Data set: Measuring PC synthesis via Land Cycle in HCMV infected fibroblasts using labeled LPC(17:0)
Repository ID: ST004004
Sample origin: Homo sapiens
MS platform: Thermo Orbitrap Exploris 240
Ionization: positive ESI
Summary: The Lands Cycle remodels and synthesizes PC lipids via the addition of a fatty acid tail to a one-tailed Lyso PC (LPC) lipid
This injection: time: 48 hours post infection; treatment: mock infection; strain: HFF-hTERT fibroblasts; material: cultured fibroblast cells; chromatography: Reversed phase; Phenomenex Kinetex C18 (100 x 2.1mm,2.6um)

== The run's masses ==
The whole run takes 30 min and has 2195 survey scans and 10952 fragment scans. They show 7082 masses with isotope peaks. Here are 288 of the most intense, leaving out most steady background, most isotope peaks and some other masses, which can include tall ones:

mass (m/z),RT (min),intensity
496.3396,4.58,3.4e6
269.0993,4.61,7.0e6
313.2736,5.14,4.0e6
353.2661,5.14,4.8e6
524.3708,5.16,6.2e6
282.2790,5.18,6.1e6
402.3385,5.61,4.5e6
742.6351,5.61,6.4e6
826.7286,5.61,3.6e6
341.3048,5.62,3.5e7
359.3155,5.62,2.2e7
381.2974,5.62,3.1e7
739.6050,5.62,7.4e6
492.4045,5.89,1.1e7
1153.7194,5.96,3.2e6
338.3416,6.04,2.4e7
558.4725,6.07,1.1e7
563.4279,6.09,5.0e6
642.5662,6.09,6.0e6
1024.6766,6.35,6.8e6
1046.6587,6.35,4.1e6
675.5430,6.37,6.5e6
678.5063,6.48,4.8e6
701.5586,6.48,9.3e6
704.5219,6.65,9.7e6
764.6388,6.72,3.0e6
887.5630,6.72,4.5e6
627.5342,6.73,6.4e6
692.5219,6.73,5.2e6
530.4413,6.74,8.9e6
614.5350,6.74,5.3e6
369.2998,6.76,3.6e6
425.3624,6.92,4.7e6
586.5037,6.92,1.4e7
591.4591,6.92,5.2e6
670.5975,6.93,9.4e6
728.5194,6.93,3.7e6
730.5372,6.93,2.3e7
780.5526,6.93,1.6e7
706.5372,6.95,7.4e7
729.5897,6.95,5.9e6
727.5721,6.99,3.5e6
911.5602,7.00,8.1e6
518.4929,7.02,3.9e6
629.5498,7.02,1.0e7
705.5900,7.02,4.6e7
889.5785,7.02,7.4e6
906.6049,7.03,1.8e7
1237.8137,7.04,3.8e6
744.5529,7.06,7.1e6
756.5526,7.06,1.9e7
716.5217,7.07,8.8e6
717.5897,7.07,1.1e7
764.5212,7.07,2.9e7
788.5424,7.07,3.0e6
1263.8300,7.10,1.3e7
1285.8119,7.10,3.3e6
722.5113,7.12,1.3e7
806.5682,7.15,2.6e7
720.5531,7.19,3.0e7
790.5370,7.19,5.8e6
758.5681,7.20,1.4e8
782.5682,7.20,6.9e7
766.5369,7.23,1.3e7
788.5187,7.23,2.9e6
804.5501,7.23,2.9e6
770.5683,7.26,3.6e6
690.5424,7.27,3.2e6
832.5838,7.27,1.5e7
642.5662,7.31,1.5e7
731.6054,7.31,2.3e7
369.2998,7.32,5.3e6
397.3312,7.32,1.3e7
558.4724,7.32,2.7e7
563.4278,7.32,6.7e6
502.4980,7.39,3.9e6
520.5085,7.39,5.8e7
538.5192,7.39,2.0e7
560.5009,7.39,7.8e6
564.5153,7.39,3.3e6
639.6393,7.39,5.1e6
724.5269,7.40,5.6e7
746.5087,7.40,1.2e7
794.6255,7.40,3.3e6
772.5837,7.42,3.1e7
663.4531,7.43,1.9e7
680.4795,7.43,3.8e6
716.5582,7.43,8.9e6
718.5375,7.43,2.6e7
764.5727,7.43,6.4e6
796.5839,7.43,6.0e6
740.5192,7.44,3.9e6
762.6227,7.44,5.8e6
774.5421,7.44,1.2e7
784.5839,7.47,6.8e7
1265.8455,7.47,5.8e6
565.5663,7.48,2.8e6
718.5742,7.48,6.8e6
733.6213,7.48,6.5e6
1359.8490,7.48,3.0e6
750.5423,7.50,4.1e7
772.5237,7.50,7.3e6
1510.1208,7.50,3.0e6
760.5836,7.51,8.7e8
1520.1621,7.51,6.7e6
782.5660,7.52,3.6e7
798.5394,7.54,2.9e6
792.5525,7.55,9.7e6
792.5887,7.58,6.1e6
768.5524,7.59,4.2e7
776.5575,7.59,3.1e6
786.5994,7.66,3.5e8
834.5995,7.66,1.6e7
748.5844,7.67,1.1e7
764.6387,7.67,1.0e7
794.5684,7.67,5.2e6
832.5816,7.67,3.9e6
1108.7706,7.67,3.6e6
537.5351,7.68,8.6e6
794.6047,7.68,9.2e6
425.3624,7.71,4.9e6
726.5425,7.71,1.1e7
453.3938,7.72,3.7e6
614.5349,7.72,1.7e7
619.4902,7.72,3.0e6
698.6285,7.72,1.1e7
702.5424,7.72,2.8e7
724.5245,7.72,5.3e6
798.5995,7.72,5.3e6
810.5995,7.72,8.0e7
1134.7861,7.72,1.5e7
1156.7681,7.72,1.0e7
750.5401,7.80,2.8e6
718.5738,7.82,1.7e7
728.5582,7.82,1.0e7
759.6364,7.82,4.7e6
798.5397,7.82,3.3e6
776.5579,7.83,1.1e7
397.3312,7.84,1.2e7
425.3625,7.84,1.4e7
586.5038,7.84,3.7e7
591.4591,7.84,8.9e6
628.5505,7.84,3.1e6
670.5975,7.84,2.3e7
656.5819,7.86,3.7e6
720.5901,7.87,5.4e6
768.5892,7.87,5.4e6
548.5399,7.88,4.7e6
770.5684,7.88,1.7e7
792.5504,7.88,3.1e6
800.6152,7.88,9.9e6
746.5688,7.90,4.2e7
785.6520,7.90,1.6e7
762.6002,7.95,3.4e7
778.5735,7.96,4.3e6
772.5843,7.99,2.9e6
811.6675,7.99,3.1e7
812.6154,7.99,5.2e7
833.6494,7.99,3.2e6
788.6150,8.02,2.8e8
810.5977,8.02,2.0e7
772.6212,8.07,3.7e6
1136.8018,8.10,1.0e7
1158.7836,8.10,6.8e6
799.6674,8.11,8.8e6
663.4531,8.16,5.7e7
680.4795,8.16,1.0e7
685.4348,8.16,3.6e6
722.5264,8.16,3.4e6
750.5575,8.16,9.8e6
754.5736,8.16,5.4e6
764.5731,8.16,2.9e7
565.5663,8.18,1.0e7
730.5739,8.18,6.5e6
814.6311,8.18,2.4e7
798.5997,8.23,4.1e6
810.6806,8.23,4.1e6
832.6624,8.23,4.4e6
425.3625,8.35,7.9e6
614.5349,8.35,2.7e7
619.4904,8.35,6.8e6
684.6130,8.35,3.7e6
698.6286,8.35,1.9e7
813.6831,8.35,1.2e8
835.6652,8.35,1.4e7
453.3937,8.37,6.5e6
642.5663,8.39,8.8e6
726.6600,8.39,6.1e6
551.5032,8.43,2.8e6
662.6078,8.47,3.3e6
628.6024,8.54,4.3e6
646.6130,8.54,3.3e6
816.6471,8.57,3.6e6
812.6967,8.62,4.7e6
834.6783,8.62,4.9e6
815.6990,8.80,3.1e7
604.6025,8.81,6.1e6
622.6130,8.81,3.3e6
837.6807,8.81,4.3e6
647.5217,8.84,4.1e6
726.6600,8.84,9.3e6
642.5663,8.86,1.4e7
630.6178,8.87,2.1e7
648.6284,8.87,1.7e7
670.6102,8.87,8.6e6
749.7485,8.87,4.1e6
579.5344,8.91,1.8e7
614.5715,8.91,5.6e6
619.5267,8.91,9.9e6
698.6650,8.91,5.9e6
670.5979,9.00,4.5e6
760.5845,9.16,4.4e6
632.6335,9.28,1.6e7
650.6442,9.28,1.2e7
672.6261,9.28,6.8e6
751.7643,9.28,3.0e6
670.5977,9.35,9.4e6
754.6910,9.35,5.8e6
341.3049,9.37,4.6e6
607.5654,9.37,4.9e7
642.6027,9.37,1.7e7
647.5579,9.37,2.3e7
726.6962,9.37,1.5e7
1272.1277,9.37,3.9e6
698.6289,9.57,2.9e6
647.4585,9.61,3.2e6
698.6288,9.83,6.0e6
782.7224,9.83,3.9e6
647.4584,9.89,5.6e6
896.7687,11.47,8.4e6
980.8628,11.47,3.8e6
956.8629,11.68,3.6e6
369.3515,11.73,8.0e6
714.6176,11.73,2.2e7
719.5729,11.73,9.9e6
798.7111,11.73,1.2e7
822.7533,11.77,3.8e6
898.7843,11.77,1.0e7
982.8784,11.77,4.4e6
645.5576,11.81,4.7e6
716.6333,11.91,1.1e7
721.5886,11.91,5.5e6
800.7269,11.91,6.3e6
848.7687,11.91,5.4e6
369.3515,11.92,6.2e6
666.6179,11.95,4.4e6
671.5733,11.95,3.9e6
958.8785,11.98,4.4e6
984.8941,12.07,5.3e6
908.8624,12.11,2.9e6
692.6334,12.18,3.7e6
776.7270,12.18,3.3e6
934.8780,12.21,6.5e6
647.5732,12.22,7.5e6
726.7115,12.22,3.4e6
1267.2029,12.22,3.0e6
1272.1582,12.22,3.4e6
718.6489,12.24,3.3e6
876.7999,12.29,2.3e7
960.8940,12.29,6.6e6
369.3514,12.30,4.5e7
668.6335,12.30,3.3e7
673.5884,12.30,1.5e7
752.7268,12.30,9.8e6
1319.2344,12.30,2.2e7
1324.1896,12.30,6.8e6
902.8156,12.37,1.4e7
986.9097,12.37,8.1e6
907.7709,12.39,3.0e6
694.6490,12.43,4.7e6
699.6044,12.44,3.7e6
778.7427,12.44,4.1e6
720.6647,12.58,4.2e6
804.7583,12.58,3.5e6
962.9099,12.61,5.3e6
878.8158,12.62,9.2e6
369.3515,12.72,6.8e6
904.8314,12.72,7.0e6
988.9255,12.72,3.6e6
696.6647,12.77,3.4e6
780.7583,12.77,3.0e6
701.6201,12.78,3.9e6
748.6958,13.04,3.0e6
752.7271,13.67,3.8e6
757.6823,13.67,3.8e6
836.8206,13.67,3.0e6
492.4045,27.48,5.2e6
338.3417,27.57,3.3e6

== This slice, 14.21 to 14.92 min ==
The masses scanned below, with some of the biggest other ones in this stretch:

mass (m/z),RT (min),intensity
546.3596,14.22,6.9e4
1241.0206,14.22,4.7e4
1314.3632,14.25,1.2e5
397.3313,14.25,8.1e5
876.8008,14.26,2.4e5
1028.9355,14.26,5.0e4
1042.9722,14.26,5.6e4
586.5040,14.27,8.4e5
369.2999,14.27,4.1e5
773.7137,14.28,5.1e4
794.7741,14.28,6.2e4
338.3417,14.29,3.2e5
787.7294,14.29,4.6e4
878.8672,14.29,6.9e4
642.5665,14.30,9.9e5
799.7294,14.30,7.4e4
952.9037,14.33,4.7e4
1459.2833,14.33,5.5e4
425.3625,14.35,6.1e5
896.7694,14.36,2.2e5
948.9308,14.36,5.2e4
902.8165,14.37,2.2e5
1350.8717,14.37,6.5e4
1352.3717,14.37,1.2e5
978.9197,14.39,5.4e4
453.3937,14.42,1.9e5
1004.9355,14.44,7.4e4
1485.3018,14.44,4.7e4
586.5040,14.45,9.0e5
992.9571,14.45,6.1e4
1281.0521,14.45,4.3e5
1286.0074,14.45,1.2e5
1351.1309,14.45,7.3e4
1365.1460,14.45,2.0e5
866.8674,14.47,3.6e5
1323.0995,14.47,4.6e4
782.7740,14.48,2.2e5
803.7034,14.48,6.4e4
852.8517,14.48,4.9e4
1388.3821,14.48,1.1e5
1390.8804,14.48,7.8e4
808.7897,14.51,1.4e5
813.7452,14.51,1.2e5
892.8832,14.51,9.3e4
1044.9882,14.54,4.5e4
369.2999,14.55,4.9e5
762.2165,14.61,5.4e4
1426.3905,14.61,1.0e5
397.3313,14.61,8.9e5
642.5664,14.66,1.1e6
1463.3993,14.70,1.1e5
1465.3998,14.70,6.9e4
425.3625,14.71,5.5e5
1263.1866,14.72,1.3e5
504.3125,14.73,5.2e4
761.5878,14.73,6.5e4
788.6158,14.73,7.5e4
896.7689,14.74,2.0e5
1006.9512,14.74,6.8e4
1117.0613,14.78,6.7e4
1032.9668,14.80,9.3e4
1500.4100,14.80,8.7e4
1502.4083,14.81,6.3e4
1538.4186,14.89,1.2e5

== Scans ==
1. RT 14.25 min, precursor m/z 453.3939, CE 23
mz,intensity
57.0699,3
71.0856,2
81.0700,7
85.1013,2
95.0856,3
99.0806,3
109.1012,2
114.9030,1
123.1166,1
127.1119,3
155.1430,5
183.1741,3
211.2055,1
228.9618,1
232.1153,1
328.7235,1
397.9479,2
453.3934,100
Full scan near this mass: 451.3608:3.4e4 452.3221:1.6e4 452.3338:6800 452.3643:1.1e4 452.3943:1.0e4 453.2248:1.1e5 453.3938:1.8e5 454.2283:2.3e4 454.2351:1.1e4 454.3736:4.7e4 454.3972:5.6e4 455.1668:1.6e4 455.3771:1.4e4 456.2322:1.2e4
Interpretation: Composition C28H53O4+; not identified further. May be an in-source fragment. Estimated probability 0.94.
Peak formulas, by exact mass:
453.3934 precursor
211.2055 C14H27O+
183.1741 C12H23O+
155.1430 C10H19O+
127.1119 C8H15O+
123.1166 C9H15+
109.1012 C8H13+
99.0806 C6H11O+
95.0856 C7H11+
85.1013 C6H13+
81.0700 C6H9+
71.0856 C5H11+
57.0699 C4H9+

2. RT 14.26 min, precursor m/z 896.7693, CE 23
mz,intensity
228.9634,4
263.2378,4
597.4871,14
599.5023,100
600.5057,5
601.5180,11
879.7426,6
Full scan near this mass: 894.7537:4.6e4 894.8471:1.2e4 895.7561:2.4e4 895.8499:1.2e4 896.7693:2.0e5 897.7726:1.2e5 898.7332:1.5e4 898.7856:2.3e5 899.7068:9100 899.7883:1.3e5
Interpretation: triacylglycerol; TG 54:6; C57H98O6; [M+NH4]+. Only the total of carbons and double bonds is known.
Peak formulas, by exact mass:
879.7426 C57H99O6+ loss of NH3
601.5180 C39H69O4+
599.5023 C39H67O4+
597.4871 C39H65O4+
263.2378 C18H31O+

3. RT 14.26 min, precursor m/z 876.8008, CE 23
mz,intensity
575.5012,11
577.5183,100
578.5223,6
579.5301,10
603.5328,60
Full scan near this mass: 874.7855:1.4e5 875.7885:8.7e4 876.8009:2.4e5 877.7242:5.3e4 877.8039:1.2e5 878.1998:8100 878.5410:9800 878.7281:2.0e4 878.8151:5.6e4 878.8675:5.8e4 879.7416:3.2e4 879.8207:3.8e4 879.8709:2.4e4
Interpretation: Level 3: TG 52:2 | C55H102O6 | [M+NH4]+. Only the total of carbons and double bonds is known.
Peak formulas, by exact mass:
603.5328 C39H71O4+
577.5183 C37H69O4+

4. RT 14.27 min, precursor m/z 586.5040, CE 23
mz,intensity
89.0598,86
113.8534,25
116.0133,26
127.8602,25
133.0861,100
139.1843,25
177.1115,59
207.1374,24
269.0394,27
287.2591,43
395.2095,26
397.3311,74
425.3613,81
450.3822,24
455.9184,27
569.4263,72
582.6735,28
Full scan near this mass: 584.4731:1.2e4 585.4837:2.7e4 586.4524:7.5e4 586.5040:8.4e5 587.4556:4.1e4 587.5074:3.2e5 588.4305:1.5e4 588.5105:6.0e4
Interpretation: Composition C34H68NO6+; not identified further. Estimated probability 1.00. Class: Glycerolipids.
Peak formulas, by exact mass:
425.3613 C26H49O4+ loss of C8H19NO2
397.3311 C24H45O4+ loss of C10H23NO2
207.1374 C13H19O2+

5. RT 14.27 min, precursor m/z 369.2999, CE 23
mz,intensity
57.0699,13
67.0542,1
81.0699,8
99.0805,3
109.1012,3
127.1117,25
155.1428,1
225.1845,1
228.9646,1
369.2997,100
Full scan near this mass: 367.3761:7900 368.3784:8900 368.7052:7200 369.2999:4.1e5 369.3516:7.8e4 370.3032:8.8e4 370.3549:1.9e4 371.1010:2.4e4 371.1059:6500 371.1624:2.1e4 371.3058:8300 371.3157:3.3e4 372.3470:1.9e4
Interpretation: Composition C22H41O4+; not identified further. Estimated probability 1.00.
Peak formulas, by exact mass:
369.2997 precursor
225.1845 C14H25O2+ loss of C8H16O2
155.1428 C10H19O+
127.1117 C8H15O+
109.1012 C8H13+
99.0805 C6H11O+
81.0699 C6H9+
67.0542 C5H7+
57.0699 C4H9+

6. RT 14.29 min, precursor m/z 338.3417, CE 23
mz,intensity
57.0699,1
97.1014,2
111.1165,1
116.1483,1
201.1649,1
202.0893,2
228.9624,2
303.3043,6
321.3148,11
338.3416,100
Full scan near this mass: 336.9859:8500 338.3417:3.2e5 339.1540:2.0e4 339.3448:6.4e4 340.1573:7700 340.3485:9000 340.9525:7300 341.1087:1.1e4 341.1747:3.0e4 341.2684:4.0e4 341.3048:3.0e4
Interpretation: Composition C22H44NO+; not identified further. Estimated probability 1.00.
Peak formulas, by exact mass:
338.3416 precursor
321.3148 C22H41O+ loss of NH3
303.3043 C22H39+ loss of H2O + NH3
111.1165 C8H15+
97.1014 C7H13+
57.0699 C4H9+

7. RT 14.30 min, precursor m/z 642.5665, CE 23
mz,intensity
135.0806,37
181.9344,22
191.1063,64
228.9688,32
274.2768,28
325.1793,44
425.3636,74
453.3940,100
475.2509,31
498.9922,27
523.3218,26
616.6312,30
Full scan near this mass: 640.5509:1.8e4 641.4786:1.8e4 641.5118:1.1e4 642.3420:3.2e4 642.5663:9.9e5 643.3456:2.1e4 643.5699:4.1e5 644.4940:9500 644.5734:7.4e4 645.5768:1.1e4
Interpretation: Best ion formula, uncertain: C38H76NO6+.
Peak formulas, by exact mass:
453.3940 C28H53O4+ loss of C10H23NO2
425.3636 C26H49O4+
191.1063 C12H15O2+
135.0806 C9H11O+

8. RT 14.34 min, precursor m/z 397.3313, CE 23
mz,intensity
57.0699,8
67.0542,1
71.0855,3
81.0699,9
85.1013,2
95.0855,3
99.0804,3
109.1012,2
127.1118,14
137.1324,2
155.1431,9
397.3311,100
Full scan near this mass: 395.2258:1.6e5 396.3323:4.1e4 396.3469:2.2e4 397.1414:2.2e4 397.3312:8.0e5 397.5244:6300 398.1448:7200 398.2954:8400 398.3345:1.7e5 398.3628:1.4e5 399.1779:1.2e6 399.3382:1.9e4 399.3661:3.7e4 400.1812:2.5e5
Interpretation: Composition C24H45O4+; not identified further. May be an in-source fragment. Estimated probability 0.99.
Peak formulas, by exact mass:
397.3311 precursor
155.1431 C10H19O+
137.1324 C10H17+
127.1118 C8H15O+
109.1012 C8H13+
99.0804 C6H11O+
95.0855 C7H11+
85.1013 C6H13+
81.0699 C6H9+
71.0855 C5H11+
67.0542 C5H7+
57.0699 C4H9+

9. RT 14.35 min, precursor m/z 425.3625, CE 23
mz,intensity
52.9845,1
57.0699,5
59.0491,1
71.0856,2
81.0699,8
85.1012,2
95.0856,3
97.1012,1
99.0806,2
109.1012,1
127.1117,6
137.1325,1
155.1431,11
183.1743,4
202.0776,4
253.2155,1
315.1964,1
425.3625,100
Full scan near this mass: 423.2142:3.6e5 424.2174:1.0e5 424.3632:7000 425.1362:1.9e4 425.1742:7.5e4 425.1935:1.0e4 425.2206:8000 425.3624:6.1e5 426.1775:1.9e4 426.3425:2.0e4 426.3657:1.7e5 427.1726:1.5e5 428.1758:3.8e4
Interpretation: Composition C26H49O4+; not identified further. May be an in-source fragment. Estimated probability 1.00.
Peak formulas, by exact mass:
425.3625 precursor
253.2155 C16H29O2+ loss of C10H20O2
183.1743 C12H23O+
155.1431 C10H19O+
137.1325 C10H17+
127.1117 C8H15O+
109.1012 C8H13+
99.0806 C6H11O+
97.1012 C7H13+
95.0856 C7H11+
85.1012 C6H13+
81.0699 C6H9+
71.0856 C5H11+
59.0491 C3H7O+
57.0699 C4H9+

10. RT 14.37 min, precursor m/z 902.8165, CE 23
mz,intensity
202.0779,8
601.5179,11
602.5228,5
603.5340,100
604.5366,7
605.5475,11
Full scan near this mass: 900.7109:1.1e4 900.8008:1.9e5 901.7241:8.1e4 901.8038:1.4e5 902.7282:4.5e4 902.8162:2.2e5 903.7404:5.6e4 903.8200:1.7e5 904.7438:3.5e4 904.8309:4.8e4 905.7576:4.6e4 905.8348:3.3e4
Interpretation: Lipid: TG 54:3 (C57H104O6, [M+NH4]+).
Peak formulas, by exact mass:
603.5340 C39H71O4+
601.5179 C39H69O4+

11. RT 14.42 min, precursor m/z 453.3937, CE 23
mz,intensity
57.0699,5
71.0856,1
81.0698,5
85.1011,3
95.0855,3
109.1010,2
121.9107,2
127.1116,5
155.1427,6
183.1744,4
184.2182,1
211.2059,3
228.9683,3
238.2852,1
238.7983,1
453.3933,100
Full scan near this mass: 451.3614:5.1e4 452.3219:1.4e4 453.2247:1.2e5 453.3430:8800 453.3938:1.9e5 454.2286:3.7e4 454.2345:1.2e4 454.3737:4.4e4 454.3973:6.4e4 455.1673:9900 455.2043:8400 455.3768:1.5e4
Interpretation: Composition C28H53O4+; not identified further. May be an in-source fragment. Estimated probability 0.94.
Peak formulas, by exact mass:
453.3933 precursor
211.2059 C14H27O+
183.1744 C12H23O+
155.1427 C10H19O+
127.1116 C8H15O+
109.1010 C8H13+
95.0855 C7H11+
85.1011 C6H13+
81.0698 C6H9+
71.0856 C5H11+
57.0699 C4H9+

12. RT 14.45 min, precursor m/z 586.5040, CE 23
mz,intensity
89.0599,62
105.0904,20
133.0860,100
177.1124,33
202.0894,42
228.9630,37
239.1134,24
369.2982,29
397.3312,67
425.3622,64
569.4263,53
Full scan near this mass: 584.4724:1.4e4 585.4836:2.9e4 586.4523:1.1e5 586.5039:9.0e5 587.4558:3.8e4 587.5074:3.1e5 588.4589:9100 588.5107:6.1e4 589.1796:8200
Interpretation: Best ion formula, uncertain: C34H68NO6+.
Peak formulas, by exact mass:
425.3622 C26H49O4+ loss of C8H19NO2
397.3312 C24H45O4+ loss of C10H23NO2
105.0904 C5H13O2+

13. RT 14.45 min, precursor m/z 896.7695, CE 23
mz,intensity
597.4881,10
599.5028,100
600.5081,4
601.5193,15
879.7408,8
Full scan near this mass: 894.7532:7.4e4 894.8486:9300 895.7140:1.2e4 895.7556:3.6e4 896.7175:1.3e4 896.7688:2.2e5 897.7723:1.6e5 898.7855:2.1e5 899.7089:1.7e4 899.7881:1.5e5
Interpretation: Level 3: TG 54:6 | C57H98O6 | [M+NH4]+.
Peak formulas, by exact mass:
879.7408 C57H99O6+ loss of NH3
601.5193 C39H69O4+
599.5028 C39H67O4+
597.4881 C39H65O4+

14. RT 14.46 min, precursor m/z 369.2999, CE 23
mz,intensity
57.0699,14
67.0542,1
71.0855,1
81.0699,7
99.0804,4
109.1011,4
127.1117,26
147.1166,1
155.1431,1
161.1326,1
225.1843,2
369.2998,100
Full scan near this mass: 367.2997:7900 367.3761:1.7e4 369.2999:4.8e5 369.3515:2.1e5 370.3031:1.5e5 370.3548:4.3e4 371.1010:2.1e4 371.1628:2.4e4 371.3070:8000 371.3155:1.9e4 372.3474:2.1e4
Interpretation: Composition C22H41O4+; not identified further. Estimated probability 1.00.
Peak formulas, by exact mass:
369.2998 precursor
225.1843 C14H25O2+ loss of C8H16O2
161.1326 C12H17+
155.1431 C10H19O+
147.1166 C11H15+
127.1117 C8H15O+
109.1011 C8H13+
99.0804 C6H11O+
81.0699 C6H9+
71.0855 C5H11+
67.0542 C5H7+
57.0699 C4H9+

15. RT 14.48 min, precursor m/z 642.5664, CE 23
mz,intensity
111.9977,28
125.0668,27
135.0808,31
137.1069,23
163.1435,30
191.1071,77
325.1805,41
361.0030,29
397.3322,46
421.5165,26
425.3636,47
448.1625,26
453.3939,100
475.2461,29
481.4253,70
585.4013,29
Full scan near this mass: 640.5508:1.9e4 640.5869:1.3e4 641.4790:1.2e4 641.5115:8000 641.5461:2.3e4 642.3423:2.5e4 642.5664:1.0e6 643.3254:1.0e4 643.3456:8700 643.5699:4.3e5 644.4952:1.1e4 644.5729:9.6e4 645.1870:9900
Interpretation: Best ion formula, uncertain: C38H76NO6+.
Peak formulas, by exact mass:
481.4253 C30H57O4+ loss of C8H19NO2
453.3939 C28H53O4+ loss of C10H23NO2
425.3636 C26H49O4+
397.3322 C24H45O4+
191.1071 C12H15O2+
135.0808 C9H11O+

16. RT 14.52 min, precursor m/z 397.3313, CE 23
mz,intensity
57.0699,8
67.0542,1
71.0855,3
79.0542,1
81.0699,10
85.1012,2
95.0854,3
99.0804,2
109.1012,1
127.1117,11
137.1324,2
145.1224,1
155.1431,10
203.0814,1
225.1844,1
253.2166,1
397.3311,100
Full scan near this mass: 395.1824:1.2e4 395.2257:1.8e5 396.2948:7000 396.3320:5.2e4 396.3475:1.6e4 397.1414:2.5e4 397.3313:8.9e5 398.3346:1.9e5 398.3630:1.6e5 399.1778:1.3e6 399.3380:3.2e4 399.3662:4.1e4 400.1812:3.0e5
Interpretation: Composition C24H45O4+; not identified further. May be an in-source fragment. Estimated probability 0.99.
Peak formulas, by exact mass:
397.3311 precursor
253.2166 C16H29O2+ loss of C8H16O2
225.1844 C14H25O2+ loss of C10H20O2
155.1431 C10H19O+
145.1224 C8H17O2+
137.1324 C10H17+
127.1117 C8H15O+
109.1012 C8H13+
99.0804 C6H11O+
95.0854 C7H11+
85.1012 C6H13+
81.0699 C6H9+
79.0542 C6H7+
71.0855 C5H11+
67.0542 C5H7+
57.0699 C4H9+

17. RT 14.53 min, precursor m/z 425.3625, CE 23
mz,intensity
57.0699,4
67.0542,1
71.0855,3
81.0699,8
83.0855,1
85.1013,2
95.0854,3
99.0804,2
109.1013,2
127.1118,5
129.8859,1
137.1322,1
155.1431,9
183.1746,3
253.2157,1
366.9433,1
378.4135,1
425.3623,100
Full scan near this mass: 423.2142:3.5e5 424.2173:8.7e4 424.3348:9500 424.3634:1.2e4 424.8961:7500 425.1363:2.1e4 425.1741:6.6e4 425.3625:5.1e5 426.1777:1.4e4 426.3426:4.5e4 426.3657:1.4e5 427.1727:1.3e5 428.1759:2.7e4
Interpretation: Composition C26H49O4+; not identified further. May be an in-source fragment. Estimated probability 1.00.
Peak formulas, by exact mass:
425.3623 precursor
253.2157 C16H29O2+ loss of C10H20O2
183.1746 C12H23O+
155.1431 C10H19O+
137.1322 C10H17+
127.1118 C8H15O+
109.1013 C8H13+
99.0804 C6H11O+
95.0854 C7H11+
85.1013 C6H13+
83.0855 C6H11+
81.0699 C6H9+
71.0855 C5H11+
67.0542 C5H7+
57.0699 C4H9+

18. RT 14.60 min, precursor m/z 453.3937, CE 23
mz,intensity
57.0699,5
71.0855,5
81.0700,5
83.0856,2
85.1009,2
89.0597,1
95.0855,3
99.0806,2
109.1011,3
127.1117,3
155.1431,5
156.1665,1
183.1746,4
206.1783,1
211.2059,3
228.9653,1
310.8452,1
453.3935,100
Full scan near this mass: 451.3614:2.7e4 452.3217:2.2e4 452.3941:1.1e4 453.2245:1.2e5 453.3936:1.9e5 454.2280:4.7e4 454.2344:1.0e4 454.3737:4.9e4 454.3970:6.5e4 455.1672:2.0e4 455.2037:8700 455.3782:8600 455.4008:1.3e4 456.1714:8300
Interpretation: Composition C28H53O4+; not identified further. May be an in-source fragment. Estimated probability 0.94.
Peak formulas, by exact mass:
453.3935 precursor
211.2059 C14H27O+
183.1746 C12H23O+
155.1431 C10H19O+
127.1117 C8H15O+
109.1011 C8H13+
99.0806 C6H11O+
95.0855 C7H11+
85.1009 C6H13+
83.0856 C6H11+
81.0700 C6H9+
71.0855 C5H11+
57.0699 C4H9+

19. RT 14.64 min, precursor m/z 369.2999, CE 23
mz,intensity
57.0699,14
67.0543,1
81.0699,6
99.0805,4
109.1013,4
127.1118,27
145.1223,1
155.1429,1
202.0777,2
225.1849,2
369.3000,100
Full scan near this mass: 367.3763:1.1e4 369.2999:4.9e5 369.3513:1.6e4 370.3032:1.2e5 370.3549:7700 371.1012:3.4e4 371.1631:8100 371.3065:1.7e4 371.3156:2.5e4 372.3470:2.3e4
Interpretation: Composition C22H41O4+; not identified further. May be an in-source fragment. Estimated probability 1.00.
Peak formulas, by exact mass:
369.3000 precursor
225.1849 C14H25O2+ loss of C8H16O2
155.1429 C10H19O+
145.1223 C8H17O2+
127.1118 C8H15O+
109.1013 C8H13+
99.0805 C6H11O+
81.0699 C6H9+
67.0543 C5H7+
57.0699 C4H9+

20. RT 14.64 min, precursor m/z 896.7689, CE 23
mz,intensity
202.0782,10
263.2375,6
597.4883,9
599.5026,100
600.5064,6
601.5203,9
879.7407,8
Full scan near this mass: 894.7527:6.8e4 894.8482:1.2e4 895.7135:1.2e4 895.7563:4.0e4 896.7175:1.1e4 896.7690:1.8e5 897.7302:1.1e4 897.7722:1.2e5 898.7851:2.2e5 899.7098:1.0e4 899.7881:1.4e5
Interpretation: Level 3: TG 54:6 | C57H98O6 | [M+NH4]+.
Peak formulas, by exact mass:
879.7407 C57H99O6+ loss of NH3
601.5203 C39H69O4+
599.5026 C39H67O4+
597.4883 C39H65O4+
263.2375 C18H31O+
202.0782 C16H10+•

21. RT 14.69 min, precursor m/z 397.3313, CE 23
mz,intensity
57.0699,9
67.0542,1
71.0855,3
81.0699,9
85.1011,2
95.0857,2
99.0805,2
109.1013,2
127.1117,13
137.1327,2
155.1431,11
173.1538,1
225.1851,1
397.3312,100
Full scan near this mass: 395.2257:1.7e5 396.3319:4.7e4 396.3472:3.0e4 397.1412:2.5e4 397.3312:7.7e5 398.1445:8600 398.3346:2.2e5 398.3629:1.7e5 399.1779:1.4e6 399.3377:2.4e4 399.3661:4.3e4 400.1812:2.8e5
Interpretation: Composition C24H45O4+; not identified further. May be an in-source fragment. Estimated probability 0.99.
Peak formulas, by exact mass:
397.3312 precursor
225.1851 C14H25O2+ loss of C10H20O2
173.1538 C10H21O2+
155.1431 C10H19O+
137.1327 C10H17+
127.1117 C8H15O+
109.1013 C8H13+
99.0805 C6H11O+
95.0857 C7H11+
85.1011 C6H13+
81.0699 C6H9+
71.0855 C5H11+
67.0542 C5H7+
57.0699 C4H9+

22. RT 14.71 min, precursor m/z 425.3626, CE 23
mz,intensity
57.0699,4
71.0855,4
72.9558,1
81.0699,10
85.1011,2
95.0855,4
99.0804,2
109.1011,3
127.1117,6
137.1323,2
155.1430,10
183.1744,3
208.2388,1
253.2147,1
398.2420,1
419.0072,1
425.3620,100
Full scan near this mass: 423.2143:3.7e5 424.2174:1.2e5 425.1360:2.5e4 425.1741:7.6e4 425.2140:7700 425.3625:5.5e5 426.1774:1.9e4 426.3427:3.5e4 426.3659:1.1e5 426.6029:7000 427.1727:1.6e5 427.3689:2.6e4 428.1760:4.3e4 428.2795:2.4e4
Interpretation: Composition C26H49O4+; not identified further. May be an in-source fragment. Estimated probability 1.00.
Peak formulas, by exact mass:
425.3620 precursor
183.1744 C12H23O+
155.1430 C10H19O+
137.1323 C10H17+
127.1117 C8H15O+
109.1011 C8H13+
99.0804 C6H11O+
95.0855 C7H11+
85.1011 C6H13+
81.0699 C6H9+
71.0855 C5H11+
57.0699 C4H9+

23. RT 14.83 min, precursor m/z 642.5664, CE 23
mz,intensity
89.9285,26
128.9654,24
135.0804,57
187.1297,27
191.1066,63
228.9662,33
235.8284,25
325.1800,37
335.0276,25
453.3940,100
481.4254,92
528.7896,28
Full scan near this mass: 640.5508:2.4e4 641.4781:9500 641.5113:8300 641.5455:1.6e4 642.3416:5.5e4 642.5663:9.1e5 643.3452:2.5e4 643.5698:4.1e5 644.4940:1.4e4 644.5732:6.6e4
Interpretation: Best ion formula, uncertain: C38H76NO6+.
Peak formulas, by exact mass:
481.4254 C30H57O4+ loss of C8H19NO2
453.3940 C28H53O4+ loss of C10H23NO2
191.1066 C12H15O2+
135.0804 C9H11O+

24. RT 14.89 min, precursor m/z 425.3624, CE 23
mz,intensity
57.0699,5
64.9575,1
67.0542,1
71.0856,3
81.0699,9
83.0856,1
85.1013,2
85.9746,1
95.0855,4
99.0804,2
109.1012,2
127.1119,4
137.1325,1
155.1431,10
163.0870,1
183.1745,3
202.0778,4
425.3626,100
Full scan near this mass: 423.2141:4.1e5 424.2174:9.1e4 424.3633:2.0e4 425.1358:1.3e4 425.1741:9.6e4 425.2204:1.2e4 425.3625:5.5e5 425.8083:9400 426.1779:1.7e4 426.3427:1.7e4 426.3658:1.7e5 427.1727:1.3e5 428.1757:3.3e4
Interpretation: Composition C26H49O4+; not identified further. May be an in-source fragment. Estimated probability 1.00.
Peak formulas, by exact mass:
425.3626 precursor
183.1745 C12H23O+
155.1431 C10H19O+
137.1325 C10H17+
127.1119 C8H15O+
109.1012 C8H13+
99.0804 C6H11O+
95.0855 C7H11+
85.1013 C6H13+
83.0856 C6H11+
81.0699 C6H9+
71.0856 C5H11+
67.0542 C5H7+
57.0699 C4H9+

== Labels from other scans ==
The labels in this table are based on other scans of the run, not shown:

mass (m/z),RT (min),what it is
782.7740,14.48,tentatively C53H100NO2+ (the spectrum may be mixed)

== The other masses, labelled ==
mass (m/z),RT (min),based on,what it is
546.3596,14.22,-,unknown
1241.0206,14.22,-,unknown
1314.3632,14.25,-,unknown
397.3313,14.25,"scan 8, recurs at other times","C24H45O4+ (perhaps background, or a peak's tail)"
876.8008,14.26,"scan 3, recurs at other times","TG 52:2, C55H102O6 [M+NH4]+ (perhaps background, or a peak's tail)"
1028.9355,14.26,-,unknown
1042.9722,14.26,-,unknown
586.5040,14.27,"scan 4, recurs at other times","C34H68NO6+ (perhaps background, or a peak's tail)"
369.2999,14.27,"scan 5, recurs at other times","C22H41O4+ (perhaps background, or a peak's tail)"
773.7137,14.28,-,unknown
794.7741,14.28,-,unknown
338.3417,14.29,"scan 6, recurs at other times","C22H44NO+ (perhaps background, or a peak's tail)"
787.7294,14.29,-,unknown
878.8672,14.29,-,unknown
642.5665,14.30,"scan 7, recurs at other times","tentatively C38H76NO6+ (perhaps background, or a peak's tail)"
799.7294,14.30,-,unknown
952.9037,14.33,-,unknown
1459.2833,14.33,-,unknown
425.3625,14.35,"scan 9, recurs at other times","C26H49O4+ (perhaps background, or a peak's tail)"
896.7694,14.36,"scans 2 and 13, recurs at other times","TG 54:6, C57H98O6 [M+NH4]+ (perhaps background, or a peak's tail)"
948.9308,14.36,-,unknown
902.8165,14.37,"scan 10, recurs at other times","TG 54:3, C57H104O6 [M+NH4]+ (perhaps background, or a peak's tail)"
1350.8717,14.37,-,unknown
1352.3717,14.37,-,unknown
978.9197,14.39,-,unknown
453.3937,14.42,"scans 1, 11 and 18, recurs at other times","C28H53O4+ (perhaps background, or a peak's tail)"
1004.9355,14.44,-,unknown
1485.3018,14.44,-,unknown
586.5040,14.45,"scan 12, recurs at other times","tentatively C34H68NO6+ (perhaps background, or a peak's tail)"
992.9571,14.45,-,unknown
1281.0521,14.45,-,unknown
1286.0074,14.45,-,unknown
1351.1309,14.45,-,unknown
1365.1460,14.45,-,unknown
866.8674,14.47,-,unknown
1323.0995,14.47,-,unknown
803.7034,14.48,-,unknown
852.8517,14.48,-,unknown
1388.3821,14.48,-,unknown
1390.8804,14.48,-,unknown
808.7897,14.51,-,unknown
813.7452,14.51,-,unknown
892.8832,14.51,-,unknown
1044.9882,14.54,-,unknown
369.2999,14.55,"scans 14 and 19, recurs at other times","C22H41O4+ (perhaps background, or a peak's tail)"
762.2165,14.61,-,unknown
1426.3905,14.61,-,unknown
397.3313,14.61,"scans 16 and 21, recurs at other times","C24H45O4+ (perhaps background, or a peak's tail)"
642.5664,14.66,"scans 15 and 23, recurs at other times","tentatively C38H76NO6+ (perhaps background, or a peak's tail)"
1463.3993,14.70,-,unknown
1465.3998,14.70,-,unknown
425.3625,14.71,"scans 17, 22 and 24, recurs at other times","C26H49O4+ (perhaps background, or a peak's tail)"
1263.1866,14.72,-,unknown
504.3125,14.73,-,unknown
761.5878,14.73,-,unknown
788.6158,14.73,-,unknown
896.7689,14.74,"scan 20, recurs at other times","TG 54:6, C57H98O6 [M+NH4]+ (perhaps background, or a peak's tail)"
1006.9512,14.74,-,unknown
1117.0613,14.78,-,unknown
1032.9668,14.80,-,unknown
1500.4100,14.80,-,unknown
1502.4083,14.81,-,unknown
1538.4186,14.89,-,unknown